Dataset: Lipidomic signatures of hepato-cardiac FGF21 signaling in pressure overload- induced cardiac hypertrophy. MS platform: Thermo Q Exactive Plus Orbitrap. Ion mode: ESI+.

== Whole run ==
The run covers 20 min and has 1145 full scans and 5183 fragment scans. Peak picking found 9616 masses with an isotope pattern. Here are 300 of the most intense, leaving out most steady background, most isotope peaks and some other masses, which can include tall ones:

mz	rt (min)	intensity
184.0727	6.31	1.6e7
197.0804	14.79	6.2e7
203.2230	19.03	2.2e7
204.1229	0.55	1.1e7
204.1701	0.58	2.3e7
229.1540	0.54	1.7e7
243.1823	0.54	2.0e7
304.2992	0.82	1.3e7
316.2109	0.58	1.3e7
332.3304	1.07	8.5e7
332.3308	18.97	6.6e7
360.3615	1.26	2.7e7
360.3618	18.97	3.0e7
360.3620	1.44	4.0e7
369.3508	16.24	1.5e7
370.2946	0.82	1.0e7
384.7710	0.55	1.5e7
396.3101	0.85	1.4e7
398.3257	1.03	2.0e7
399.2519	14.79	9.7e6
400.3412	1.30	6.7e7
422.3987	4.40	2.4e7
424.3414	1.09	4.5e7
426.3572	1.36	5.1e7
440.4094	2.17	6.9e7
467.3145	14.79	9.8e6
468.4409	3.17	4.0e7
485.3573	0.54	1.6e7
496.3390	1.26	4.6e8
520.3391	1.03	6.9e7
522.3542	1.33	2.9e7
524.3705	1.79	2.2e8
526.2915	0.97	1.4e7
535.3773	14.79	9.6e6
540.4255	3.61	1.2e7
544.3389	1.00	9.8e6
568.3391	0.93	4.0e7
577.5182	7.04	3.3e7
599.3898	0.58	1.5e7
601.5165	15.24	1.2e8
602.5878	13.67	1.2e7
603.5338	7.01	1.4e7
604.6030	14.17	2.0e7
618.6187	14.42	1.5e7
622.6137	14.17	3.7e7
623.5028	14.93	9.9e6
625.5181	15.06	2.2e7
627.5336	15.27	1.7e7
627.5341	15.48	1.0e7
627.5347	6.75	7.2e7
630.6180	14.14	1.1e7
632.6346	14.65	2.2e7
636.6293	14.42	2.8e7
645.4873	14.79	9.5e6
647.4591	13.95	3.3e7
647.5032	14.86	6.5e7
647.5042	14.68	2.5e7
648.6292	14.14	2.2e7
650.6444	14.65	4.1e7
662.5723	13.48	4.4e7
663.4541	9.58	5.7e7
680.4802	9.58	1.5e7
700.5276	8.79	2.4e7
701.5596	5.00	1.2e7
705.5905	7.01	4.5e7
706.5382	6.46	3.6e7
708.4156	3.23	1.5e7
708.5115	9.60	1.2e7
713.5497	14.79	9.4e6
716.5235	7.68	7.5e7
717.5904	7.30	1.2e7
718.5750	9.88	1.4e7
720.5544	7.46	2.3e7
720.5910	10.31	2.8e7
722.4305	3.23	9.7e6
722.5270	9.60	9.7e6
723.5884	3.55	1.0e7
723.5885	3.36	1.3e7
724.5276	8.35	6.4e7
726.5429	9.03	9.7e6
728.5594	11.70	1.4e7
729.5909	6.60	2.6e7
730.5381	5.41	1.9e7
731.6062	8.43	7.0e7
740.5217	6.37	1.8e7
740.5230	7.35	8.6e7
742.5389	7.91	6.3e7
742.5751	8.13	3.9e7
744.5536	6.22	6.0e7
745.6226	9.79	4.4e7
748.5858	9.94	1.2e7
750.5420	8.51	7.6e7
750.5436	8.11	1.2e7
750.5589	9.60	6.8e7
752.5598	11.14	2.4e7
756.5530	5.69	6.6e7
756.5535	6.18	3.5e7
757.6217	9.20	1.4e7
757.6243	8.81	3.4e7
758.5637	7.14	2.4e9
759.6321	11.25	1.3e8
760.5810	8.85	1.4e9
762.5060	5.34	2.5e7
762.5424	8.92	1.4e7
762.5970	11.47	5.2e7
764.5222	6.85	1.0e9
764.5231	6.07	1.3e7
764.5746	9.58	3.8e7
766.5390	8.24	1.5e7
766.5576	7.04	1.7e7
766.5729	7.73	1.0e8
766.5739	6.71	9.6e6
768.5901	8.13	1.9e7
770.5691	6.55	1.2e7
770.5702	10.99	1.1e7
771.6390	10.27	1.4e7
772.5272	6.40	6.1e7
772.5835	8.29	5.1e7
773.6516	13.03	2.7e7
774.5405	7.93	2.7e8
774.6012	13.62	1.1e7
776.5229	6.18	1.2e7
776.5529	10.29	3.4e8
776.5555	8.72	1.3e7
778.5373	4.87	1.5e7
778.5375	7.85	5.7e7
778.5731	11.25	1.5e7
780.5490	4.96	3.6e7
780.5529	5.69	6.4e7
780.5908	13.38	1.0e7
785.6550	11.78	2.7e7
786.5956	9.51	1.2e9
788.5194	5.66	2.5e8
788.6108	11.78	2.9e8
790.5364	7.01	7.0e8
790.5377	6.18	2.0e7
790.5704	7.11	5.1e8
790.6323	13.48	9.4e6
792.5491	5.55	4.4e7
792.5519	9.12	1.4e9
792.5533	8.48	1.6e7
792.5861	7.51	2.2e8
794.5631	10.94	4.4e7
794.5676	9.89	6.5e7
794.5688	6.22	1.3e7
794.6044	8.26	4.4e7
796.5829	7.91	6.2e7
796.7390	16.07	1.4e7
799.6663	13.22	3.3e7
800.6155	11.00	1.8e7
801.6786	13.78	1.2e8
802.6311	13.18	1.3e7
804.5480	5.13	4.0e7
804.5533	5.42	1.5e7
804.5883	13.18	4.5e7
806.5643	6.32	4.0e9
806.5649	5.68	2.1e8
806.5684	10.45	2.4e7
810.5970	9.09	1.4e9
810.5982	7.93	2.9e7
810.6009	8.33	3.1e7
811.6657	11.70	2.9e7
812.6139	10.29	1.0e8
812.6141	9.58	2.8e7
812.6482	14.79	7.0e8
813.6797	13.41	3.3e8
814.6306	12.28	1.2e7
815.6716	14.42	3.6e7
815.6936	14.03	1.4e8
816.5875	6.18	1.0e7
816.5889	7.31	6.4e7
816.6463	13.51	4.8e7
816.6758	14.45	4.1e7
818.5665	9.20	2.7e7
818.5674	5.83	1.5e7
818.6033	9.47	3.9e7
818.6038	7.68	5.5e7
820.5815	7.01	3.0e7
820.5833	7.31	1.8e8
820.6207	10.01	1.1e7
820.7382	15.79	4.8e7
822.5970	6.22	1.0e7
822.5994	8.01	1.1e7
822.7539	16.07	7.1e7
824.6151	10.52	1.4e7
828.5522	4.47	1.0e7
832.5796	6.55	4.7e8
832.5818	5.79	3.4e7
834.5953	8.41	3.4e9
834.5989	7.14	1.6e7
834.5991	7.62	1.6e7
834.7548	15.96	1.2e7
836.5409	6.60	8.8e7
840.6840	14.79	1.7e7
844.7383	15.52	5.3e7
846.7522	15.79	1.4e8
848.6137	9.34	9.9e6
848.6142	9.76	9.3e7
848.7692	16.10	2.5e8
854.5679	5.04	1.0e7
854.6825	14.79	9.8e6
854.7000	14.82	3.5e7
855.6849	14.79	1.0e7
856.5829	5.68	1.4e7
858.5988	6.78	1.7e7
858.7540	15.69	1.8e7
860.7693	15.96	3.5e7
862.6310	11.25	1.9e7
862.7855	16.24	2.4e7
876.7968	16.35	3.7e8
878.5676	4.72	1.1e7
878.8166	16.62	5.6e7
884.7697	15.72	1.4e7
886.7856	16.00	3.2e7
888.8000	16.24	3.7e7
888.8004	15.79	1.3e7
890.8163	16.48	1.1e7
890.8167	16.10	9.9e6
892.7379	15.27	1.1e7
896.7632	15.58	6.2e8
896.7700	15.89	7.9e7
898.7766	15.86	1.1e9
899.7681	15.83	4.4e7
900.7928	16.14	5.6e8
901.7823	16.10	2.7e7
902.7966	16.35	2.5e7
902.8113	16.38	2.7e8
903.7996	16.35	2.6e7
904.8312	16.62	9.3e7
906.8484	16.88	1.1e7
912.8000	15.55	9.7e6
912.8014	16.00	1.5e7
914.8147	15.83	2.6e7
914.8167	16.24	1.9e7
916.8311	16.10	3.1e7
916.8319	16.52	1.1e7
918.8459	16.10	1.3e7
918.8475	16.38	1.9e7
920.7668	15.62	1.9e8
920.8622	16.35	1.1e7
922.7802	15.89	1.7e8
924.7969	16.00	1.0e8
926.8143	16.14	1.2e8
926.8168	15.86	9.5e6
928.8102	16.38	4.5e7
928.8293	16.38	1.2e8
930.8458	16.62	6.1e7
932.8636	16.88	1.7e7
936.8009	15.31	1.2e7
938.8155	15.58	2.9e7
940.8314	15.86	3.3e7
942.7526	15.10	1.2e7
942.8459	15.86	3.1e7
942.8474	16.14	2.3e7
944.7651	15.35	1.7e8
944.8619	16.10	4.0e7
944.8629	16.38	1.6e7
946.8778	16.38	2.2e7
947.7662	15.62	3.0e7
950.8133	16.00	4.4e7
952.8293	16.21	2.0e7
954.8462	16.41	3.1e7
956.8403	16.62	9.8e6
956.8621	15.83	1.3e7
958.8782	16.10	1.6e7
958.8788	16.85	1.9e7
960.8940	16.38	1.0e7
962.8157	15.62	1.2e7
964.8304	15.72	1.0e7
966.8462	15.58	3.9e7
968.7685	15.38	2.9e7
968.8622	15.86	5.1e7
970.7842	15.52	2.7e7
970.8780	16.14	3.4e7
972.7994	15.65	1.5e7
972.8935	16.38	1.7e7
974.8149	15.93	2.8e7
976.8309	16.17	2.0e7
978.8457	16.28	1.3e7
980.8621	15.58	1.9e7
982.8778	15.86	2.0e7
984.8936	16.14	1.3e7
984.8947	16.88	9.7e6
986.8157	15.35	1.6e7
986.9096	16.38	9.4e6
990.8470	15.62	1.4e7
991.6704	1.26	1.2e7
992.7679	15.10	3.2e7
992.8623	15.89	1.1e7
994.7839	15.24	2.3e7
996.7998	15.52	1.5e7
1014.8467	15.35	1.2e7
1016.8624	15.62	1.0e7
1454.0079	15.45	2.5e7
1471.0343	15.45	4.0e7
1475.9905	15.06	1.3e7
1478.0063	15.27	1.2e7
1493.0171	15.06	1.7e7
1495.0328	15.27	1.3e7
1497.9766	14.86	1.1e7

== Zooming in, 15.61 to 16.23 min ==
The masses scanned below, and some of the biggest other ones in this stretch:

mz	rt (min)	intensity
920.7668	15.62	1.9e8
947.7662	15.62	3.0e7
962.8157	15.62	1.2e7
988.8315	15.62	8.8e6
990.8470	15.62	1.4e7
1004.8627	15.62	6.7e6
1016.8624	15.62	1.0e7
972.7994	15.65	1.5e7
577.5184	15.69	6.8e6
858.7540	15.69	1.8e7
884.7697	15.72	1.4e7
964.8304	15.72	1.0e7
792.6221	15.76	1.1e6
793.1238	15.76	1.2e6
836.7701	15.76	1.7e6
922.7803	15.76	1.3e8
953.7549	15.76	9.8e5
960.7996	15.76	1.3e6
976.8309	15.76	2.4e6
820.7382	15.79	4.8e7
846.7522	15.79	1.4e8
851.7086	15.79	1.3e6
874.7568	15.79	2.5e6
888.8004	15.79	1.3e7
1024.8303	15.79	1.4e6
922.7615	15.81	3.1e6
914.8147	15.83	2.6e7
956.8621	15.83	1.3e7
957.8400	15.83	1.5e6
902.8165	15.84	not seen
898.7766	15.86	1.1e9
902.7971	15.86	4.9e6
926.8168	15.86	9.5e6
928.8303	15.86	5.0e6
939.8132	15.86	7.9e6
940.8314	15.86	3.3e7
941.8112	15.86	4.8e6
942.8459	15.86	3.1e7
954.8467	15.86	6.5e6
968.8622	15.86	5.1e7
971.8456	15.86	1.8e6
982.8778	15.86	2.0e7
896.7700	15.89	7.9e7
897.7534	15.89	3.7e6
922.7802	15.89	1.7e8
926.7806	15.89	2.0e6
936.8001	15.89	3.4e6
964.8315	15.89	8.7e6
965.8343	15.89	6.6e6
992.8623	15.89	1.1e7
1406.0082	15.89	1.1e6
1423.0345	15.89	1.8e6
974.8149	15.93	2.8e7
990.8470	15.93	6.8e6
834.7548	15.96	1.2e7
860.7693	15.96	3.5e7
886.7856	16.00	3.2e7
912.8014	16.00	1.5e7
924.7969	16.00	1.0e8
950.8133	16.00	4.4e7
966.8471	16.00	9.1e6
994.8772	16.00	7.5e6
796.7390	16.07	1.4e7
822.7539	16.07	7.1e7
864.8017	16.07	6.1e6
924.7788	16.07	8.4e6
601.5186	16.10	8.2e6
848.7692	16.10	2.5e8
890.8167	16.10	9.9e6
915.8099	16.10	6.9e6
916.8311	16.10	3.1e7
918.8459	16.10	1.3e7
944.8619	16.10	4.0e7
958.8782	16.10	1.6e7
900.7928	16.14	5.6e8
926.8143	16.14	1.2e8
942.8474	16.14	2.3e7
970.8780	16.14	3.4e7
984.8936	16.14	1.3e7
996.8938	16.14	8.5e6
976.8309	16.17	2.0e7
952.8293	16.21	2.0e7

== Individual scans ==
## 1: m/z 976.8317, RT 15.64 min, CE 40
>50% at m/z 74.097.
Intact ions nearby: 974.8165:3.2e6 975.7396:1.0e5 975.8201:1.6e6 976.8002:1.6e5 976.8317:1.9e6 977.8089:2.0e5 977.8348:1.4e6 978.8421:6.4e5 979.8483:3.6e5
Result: Ion formula C63H110NO6+; adduct and structure open.

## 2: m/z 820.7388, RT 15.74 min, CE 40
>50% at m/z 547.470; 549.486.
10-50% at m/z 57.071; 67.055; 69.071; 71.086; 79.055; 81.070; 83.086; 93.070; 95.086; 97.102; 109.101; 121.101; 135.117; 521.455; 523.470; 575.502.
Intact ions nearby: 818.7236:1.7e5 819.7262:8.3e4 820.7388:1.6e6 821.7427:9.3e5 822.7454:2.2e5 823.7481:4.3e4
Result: [M+NH4]+ of TG 48:2, C51H94O6 (rule-based lipid annotation). Only the total of carbons and double bonds is known.
Fragment ions:
  57.071: C4H9+
  67.055: C5H7+
  69.071: C5H9+
  71.086: C5H11+
  79.055: C6H7+
  81.070: C6H9+
  83.086: C6H11+
  93.070: C7H9+
  95.086: C7H11+
  97.102: C7H13+
  109.101: C8H13+
  121.101: C9H13+
  135.117: C10H15+
  521.455: C33H61O4+
  523.470: C33H63O4+
  547.470: C35H63O4+
  549.486: C35H65O4+
  575.502: C37H67O4+

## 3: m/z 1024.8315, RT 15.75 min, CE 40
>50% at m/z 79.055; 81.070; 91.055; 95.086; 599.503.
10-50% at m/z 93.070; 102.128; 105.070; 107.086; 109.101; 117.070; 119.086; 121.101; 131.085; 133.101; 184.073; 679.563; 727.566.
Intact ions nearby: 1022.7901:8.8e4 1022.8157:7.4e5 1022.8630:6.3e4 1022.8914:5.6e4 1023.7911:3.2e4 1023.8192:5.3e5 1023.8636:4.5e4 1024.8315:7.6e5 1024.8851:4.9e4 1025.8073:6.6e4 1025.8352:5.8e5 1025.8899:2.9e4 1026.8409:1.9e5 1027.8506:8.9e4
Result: Ion formula probably C67H110NO6+.
Fragment ions:
  79.055: C6H7+
  81.070: C6H9+
  91.055: C7H7+
  93.070: C7H9+
  95.086: C7H11+
  105.070: C8H9+
  107.086: C8H11+
  109.101: C8H13+
  117.070: C9H9+
  119.086: C9H11+
  121.101: C9H13+
  131.085: C10H11+
  133.101: C10H13+
  599.503: C39H67O4+
  727.566: C49H75O4+

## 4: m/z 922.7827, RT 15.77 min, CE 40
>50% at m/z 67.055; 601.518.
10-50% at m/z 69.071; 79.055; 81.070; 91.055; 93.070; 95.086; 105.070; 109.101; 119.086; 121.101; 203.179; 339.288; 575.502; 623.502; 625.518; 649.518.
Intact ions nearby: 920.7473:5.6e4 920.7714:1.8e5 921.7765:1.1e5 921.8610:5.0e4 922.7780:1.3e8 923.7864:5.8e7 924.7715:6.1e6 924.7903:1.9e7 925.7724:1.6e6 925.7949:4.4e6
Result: [M+NH4]+ of TG 56:7, C59H100O6 (rule-based lipid annotation). Only the total of carbons and double bonds is known.
Fragment ions:
  67.055: C5H7+
  69.071: C5H9+
  79.055: C6H7+
  81.070: C6H9+
  91.055: C7H7+
  93.070: C7H9+
  95.086: C7H11+
  105.070: C8H9+
  109.101: C8H13+
  119.086: C9H11+
  121.101: C9H13+
  203.179: C15H23+
  339.288: C21H39O3+
  575.502: C37H67O4+
  601.518: C39H69O4+
  623.502: C41H67O4+
  625.518: C41H69O4+
  649.518: C43H69O4+

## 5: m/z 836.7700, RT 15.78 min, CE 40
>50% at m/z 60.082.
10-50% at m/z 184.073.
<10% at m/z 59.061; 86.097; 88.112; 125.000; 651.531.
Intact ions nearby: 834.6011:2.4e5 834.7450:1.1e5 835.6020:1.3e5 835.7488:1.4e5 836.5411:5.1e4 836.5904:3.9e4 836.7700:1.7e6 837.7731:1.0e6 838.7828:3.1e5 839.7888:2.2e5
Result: Ion formula probably C52H102NO6+. A better scan would help confirm this.
Fragment ions:
  60.082: C3H10N+
  86.097: C5H12N+

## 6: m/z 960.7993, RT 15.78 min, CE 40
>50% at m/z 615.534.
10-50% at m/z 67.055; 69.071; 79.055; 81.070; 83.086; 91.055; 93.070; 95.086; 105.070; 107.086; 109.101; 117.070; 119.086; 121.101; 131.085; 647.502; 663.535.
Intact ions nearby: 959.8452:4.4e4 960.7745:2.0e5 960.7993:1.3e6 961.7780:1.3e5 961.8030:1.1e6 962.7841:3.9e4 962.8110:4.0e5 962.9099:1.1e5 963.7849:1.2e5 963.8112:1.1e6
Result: Likely formula C62H102O6 ([M+NH4]+, ion C62H106NO6+).
Fragment ions:
  67.055: C5H7+
  69.071: C5H9+
  79.055: C6H7+
  81.070: C6H9+
  83.086: C6H11+
  91.055: C7H7+
  93.070: C7H9+
  95.086: C7H11+
  105.070: C8H9+
  107.086: C8H11+
  109.101: C8H13+
  117.070: C9H9+
  119.086: C9H11+
  121.101: C9H13+
  131.085: C10H11+
  615.534: C40H71O4+
  647.502: C43H67O4+
  663.535: C44H71O4+

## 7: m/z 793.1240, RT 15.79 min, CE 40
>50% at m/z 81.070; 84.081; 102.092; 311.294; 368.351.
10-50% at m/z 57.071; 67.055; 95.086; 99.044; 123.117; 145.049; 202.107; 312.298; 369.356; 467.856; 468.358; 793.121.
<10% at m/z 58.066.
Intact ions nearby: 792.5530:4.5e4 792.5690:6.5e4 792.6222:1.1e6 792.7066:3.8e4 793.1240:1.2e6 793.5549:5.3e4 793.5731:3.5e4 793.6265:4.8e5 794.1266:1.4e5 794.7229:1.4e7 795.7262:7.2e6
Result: By mass alone: 123.117 C9H15+, 95.086 C7H11+, 84.081 C5H10N+, 81.070 C6H9+, 67.055 C5H7+, 58.066 C3H8N+, 57.071 C4H9+. No confident formula. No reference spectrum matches.

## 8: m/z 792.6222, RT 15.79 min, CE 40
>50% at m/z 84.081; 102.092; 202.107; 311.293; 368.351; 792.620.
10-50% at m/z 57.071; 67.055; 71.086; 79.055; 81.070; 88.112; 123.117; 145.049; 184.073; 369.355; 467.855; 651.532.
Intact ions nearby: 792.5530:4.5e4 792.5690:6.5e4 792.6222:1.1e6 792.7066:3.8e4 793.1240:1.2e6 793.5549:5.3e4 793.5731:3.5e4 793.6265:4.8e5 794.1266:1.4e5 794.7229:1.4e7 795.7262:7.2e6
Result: By mass alone: 123.117 C9H15+, 88.112 C5H14N+, 84.081 C5H10N+, 81.070 C6H9+, 79.055 C6H7+, 71.086 C5H11+, 67.055 C5H7+, 57.071 C4H9+. No confident formula. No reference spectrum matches.

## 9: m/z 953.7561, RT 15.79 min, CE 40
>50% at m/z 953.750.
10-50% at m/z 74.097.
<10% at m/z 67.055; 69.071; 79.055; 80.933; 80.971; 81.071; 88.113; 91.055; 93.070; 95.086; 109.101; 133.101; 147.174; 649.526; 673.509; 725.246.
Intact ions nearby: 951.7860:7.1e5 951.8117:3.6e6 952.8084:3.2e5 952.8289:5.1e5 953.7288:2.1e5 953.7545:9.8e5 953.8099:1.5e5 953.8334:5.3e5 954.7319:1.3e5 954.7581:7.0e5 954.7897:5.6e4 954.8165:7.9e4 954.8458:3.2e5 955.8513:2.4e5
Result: By mass alone: 109.101 C8H13+, 95.086 C7H11+, 93.070 C7H9+, 91.055 C7H7+, 88.113 C5H14N+, 81.071 C6H9+, 79.055 C6H7+, 74.097 C4H12N+, 69.071 C5H9+, 67.055 C5H7+. No confident formula. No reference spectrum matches.

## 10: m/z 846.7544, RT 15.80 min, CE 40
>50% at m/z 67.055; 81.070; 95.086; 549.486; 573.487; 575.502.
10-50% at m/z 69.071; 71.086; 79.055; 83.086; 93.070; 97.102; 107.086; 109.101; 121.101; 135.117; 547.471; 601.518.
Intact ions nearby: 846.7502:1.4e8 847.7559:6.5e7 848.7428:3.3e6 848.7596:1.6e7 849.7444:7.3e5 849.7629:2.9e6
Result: Level 3: TG 50:3 | C53H96O6 | [M+NH4]+. Sum composition; the individual chains are not resolved.
Fragment ions:
  67.055: C5H7+
  69.071: C5H9+
  71.086: C5H11+
  79.055: C6H7+
  81.070: C6H9+
  83.086: C6H11+
  93.070: C7H9+
  95.086: C7H11+
  97.102: C7H13+
  107.086: C8H11+
  109.101: C8H13+
  121.101: C9H13+
  135.117: C10H15+
  547.471: C35H63O4+
  549.486: C35H65O4+
  573.487: C37H65O4+
  575.502: C37H67O4+
  601.518: C39H69O4+

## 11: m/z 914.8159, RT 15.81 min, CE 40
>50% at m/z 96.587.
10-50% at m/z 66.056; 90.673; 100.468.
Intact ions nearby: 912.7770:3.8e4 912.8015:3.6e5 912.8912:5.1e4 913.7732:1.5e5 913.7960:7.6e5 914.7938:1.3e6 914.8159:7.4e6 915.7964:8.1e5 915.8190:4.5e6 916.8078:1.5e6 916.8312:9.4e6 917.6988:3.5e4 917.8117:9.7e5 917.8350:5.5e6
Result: Ion formula probably C58H108NO6+. A better scan would help confirm this. Some main peaks are unassigned, so the spectrum may be mixed.

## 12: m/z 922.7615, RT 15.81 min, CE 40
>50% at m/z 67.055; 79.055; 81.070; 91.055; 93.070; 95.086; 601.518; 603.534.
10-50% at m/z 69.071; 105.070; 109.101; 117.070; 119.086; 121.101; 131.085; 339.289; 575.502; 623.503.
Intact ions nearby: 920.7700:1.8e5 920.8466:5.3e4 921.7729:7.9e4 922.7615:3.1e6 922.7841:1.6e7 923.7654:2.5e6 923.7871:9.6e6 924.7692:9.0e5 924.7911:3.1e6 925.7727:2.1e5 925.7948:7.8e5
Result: By mass alone: 131.085 C10H11+, 121.101 C9H13+, 119.086 C9H11+, 117.070 C9H9+, 109.101 C8H13+, 105.070 C8H9+, 95.086 C7H11+, 93.070 C7H9+, 91.055 C7H7+, 81.070 C6H9+, 79.055 C6H7+, 69.071 C5H9+, 67.055 C5H7+. No confident formula. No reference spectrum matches. The spectrum may be mixed.

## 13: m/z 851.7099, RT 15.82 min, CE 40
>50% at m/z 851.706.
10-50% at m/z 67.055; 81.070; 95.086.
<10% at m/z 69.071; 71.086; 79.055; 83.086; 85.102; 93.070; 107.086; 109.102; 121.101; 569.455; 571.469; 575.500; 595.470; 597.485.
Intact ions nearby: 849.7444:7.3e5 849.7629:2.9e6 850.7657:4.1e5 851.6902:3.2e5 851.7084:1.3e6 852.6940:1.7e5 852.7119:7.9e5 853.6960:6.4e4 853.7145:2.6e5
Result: Comes out with scan 10, and the two masses fit one molecule, C53H96O6, as [M+NH4]+ there and [M+Na]+ here. So this ion is probably C53H96NaO6+.
Fragment ions:
  67.055: C5H7+
  69.071: C5H9+
  71.086: C5H11+
  79.055: C6H7+
  81.070: C6H9+
  83.086: C6H11+
  85.102: C6H13+
  93.070: C7H9+
  95.086: C7H11+
  107.086: C8H11+
  109.102: C8H13+
  121.101: C9H13+
  571.469: C35H64NaO4+
  575.500: C35H68NaO4+
  595.470: C37H64NaO4+
  597.485: C37H66NaO4+
  851.706: C53H96NaO6+ precursor

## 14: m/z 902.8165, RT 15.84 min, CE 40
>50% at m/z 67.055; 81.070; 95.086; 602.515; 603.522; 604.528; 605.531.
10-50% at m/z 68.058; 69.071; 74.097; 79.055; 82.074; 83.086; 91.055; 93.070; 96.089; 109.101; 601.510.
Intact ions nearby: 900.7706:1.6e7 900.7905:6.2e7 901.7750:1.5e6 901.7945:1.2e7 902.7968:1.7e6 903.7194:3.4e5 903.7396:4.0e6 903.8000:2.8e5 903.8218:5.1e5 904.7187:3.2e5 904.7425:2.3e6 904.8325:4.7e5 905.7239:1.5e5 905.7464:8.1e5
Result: Ion formula C57H108NO6+; adduct and structure open. Class: Glycerolipids.
Fragment ions:
  67.055: C5H7+
  69.071: C5H9+
  79.055: C6H7+
  81.070: C6H9+
  83.086: C6H11+
  91.055: C7H7+
  93.070: C7H9+
  95.086: C7H11+
  109.101: C8H13+
  601.510: C38H67NO4+•
  602.515: C38H68NO4+
  603.522: C38H69NO4+•

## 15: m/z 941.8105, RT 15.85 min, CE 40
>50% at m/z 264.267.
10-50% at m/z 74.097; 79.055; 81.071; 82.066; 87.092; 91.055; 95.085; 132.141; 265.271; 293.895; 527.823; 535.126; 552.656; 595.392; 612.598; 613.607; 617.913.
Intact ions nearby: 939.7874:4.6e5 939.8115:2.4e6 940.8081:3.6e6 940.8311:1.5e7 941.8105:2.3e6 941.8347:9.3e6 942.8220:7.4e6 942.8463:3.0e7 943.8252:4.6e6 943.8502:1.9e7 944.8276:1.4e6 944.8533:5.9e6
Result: By mass alone: 95.085 C7H11+, 91.055 C7H7+, 87.092 C4H11N2+, 82.066 C5H8N+, 81.071 C6H9+, 79.055 C6H7+, 74.097 C4H12N+. No confident formula. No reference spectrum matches. The spectrum may be mixed.

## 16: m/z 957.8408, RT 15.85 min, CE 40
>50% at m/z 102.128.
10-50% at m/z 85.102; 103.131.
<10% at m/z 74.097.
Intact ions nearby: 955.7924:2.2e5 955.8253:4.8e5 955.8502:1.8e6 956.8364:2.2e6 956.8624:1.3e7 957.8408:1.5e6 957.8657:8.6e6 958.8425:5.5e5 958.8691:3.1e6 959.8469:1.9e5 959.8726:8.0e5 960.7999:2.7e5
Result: By mass alone: 102.128 C6H16N+, 85.102 C6H13+. No confident formula. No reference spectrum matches. The spectrum may be mixed.

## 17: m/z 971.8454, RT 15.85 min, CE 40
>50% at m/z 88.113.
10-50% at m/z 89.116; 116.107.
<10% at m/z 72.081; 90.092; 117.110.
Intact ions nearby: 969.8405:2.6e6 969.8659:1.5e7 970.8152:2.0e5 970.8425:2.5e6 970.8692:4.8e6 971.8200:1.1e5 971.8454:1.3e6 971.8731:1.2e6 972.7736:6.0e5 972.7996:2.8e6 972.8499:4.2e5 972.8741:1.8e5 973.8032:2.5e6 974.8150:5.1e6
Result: By mass alone: 90.092 C4H12NO+, 88.113 C5H14N+. No confident formula. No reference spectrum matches. The spectrum may be mixed.

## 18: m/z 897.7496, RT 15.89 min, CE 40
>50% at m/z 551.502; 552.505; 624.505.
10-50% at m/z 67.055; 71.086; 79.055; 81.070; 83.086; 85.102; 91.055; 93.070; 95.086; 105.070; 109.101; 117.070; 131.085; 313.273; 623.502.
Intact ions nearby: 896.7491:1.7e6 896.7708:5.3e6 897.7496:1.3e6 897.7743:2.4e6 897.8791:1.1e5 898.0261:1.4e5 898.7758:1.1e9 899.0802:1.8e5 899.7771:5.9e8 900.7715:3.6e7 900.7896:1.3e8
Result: Ion formula probably C55H102NaO7+. This spectrum alone may not be enough to confirm it. The spectrum may be mixed.
Fragment ions:
  67.055: C5H7+
  71.086: C5H11+
  79.055: C6H7+
  81.070: C6H9+
  83.086: C6H11+
  85.102: C6H13+
  91.055: C7H7+
  93.070: C7H9+
  95.086: C7H11+
  105.070: C8H9+
  109.101: C8H13+
  117.070: C9H9+
  131.085: C10H11+
  313.273: C19H37O3+
  623.502: C39H68NaO4+

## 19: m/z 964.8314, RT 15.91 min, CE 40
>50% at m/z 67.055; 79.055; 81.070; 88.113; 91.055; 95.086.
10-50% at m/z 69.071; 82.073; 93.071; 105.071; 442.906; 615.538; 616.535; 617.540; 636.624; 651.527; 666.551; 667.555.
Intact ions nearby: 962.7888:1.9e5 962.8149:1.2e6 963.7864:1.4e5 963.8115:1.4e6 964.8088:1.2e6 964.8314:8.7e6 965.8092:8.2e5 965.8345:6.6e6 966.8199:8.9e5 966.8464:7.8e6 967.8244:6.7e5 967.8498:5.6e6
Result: Ion formula C62H110NO6+; adduct and structure open.
Fragment ions:
  67.055: C5H7+
  69.071: C5H9+
  79.055: C6H7+
  81.070: C6H9+
  91.055: C7H7+
  93.071: C7H9+
  95.086: C7H11+
  105.071: C8H9+
  615.538: C40H71O4+
  616.535: C39H70NO4+
  617.540: C39H71NO4+•
  636.624: C45H80O+•
  651.527: C42H69NO4+•
  666.551: C43H72NO4+
  667.555: C43H73NO4+•

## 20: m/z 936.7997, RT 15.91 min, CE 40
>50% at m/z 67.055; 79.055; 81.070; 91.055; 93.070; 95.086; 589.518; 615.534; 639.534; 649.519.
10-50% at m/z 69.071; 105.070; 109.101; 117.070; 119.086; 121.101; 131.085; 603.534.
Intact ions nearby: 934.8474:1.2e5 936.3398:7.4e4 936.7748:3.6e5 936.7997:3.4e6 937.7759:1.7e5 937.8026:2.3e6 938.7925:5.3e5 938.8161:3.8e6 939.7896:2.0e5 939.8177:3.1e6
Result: Ion formula probably C60H106NO6+.
Fragment ions:
  67.055: C5H7+
  69.071: C5H9+
  79.055: C6H7+
  81.070: C6H9+
  91.055: C7H7+
  93.070: C7H9+
  95.086: C7H11+
  105.070: C8H9+
  109.101: C8H13+
  117.070: C9H9+
  119.086: C9H11+
  121.101: C9H13+
  131.085: C10H11+
  589.518: C38H69O4+
  603.534: C39H71O4+
  615.534: C40H71O4+
  639.534: C42H71O4+
  649.519: C43H69O4+

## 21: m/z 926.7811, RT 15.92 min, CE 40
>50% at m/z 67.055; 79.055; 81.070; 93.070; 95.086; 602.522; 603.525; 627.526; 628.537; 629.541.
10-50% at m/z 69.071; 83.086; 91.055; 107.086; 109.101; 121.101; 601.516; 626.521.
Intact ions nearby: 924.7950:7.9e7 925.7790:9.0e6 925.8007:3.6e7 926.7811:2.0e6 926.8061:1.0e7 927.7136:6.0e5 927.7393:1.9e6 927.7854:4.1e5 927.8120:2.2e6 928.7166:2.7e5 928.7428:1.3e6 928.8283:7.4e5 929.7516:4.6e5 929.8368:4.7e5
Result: By mass alone: 121.101 C9H13+, 109.101 C8H13+, 107.086 C8H11+, 95.086 C7H11+, 93.070 C7H9+, 91.055 C7H7+, 83.086 C6H11+, 81.070 C6H9+, 79.055 C6H7+, 69.071 C5H9+, 67.055 C5H7+. No confident formula. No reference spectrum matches. The spectrum may be mixed.

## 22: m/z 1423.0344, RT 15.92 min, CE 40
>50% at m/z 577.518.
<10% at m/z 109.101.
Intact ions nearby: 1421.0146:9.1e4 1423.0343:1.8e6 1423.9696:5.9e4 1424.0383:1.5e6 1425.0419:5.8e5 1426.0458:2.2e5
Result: Ion formula C77H150NO17P2+; adduct and structure open. Some main peaks are unassigned, so the spectrum may be mixed.

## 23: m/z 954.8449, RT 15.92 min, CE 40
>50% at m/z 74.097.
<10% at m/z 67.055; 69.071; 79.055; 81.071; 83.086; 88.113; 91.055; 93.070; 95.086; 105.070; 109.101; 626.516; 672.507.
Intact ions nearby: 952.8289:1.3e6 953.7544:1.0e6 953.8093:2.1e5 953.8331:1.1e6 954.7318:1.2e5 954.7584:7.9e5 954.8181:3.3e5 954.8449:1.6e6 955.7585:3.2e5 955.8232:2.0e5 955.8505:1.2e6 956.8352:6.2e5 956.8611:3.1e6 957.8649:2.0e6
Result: Ion formula probably C59H113NNaO6+. This ion alone may not settle the call.
Fragment ions:
  67.055: C5H7+
  74.097: C4H12N+
  79.055: C6H7+
  81.071: C6H9+
  91.055: C7H7+
  93.070: C7H9+
  95.086: C7H11+

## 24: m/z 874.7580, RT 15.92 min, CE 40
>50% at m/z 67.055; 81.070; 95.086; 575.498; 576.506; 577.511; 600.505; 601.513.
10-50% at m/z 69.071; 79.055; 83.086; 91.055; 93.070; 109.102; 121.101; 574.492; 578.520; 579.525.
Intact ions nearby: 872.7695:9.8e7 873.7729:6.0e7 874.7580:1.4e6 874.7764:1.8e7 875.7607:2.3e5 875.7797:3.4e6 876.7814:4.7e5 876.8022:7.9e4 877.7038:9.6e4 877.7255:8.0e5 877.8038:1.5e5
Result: By mass alone: 121.101 C9H13+, 109.102 C8H13+, 95.086 C7H11+, 93.070 C7H9+, 91.055 C7H7+, 83.086 C6H11+, 81.070 C6H9+, 79.055 C6H7+, 69.071 C5H9+, 67.055 C5H7+. No confident formula. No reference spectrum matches. The spectrum may be mixed.

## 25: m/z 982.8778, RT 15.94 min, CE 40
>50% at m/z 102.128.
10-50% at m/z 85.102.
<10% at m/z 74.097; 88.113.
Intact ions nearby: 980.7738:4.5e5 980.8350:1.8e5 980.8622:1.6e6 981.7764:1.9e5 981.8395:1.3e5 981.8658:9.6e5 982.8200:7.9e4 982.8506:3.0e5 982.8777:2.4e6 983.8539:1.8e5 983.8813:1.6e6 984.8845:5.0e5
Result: Ion formula probably C63H116NO6+. This spectrum alone may not be enough to confirm it.
Fragment ions:
  85.102: C6H13+

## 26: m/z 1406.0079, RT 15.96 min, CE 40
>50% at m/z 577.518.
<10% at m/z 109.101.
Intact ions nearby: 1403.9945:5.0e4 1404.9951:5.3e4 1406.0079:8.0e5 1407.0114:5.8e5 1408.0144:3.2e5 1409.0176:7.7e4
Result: Ion formula C77H147O17P2+; adduct and structure open. Some main peaks are unassigned, so the spectrum may be mixed.

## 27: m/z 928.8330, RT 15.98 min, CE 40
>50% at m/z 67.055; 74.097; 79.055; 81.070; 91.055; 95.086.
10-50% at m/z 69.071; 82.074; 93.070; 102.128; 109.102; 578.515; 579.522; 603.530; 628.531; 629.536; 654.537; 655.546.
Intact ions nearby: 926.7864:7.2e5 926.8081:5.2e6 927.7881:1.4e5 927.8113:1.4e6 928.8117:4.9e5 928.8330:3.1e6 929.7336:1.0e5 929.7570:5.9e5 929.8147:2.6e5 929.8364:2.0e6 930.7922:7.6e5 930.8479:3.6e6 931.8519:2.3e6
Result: Ion formula probably C59H110NO6+.
Fragment ions:
  67.055: C5H7+
  69.071: C5H9+
  79.055: C6H7+
  81.070: C6H9+
  91.055: C7H7+
  93.070: C7H9+
  95.086: C7H11+
  109.102: C8H13+
  578.515: C36H68NO4+
  628.531: C40H70NO4+
  629.536: C40H71NO4+•

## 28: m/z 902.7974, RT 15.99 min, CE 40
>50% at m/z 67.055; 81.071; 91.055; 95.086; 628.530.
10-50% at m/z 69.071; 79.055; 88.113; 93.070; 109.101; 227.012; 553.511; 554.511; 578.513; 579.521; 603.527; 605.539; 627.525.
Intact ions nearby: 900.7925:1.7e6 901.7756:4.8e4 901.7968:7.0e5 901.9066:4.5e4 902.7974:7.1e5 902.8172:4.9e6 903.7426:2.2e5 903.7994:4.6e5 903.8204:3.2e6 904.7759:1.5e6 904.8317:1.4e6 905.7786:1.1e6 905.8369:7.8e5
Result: By mass alone: 109.101 C8H13+, 95.086 C7H11+, 93.070 C7H9+, 91.055 C7H7+, 88.113 C5H14N+, 81.071 C6H9+, 79.055 C6H7+, 69.071 C5H9+, 67.055 C5H7+. No confident formula. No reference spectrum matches. The spectrum may be mixed.

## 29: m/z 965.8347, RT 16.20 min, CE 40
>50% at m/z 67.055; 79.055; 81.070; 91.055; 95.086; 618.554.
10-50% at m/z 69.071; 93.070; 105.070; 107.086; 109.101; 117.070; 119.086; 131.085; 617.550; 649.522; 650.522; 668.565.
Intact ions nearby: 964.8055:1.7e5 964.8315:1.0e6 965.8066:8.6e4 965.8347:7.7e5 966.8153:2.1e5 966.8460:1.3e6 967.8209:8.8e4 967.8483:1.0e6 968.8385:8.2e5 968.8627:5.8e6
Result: Ion formula C62H110NO6+; adduct and structure open. Class: Glycerolipids. What was isolated is the M+1 isotope of that ion.

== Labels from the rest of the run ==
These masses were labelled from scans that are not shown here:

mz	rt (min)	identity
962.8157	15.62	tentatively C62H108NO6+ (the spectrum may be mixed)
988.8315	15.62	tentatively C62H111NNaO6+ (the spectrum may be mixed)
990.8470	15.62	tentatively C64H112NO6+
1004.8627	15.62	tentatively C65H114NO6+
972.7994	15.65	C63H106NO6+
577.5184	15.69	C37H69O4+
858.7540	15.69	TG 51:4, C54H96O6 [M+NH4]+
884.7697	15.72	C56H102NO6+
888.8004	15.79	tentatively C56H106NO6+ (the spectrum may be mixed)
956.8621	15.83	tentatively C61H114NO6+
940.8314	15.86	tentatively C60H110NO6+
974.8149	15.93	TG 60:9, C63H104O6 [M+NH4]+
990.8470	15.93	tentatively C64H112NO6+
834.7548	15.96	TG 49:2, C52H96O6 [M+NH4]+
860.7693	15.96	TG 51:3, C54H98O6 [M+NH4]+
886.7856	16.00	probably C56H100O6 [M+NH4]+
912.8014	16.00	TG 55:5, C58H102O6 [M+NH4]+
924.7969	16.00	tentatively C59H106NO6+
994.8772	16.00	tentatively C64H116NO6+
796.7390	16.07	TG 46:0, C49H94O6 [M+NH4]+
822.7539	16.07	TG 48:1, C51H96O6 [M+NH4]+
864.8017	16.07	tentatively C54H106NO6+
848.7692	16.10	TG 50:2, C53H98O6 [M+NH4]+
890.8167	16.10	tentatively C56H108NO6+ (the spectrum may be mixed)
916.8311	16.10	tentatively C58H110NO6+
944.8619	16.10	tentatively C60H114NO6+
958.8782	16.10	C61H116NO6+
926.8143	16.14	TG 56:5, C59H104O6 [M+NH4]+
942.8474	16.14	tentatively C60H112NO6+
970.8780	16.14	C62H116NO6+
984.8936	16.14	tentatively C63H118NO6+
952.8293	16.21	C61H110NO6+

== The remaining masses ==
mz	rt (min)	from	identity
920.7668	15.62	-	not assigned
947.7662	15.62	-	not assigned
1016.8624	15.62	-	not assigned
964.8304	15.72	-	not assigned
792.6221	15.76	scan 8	not assigned
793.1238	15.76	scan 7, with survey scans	probably an isotope peak of 792.6221
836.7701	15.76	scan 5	tentatively C52H102NO6+
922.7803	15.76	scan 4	TG 56:7, C59H100O6 [M+NH4]+
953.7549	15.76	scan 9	not assigned
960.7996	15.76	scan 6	probably C62H102O6 [M+NH4]+
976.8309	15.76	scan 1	C63H110NO6+
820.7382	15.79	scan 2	TG 48:2, C51H94O6 [M+NH4]+
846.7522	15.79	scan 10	TG 50:3, C53H96O6 [M+NH4]+
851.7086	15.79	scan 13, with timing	probably [M+Na]+ of the molecule that gives 846.7522 (TG 50:3)
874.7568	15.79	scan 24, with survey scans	probably an isotope peak of 873.7550
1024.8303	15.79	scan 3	tentatively C67H110NO6+
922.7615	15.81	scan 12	not assigned
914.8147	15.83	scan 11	tentatively C58H108NO6+ (the spectrum may be mixed)
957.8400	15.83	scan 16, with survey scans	probably an isotope peak of 956.8359
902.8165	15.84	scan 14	C57H108NO6+ (not in the survey scan, so doubtful)
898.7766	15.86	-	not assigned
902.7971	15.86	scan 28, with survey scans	probably an isotope peak of 898.7766
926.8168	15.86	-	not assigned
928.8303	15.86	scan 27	tentatively C59H110NO6+
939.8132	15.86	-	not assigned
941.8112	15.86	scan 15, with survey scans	probably an isotope peak of 939.8132
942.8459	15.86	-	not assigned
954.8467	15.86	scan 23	tentatively C59H113NNaO6+
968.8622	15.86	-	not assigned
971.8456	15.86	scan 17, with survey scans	probably an isotope peak of 968.8367
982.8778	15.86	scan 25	tentatively C63H116NO6+
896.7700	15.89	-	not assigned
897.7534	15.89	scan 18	tentatively C55H102NaO7+ (the spectrum may be mixed)
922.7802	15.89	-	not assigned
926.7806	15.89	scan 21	not assigned
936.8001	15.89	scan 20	tentatively C60H106NO6+
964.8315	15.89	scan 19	C62H110NO6+
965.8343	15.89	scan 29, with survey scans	probably an isotope peak of 964.8315
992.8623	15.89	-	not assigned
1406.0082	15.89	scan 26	probably C77H147O17P2+ (the spectrum may be mixed)
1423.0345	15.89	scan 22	probably C77H150NO17P2+ (the spectrum may be mixed)
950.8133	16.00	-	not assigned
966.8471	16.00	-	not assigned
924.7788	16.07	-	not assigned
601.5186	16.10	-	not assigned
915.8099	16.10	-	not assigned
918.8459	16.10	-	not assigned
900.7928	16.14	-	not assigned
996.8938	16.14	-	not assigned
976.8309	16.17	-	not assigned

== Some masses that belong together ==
- At 15.79 min, 2 masses probably come from one molecule, TG 50:3 (C53H96O6): 846.7522 [M+NH4]+ and 851.7086 [M+Na]+.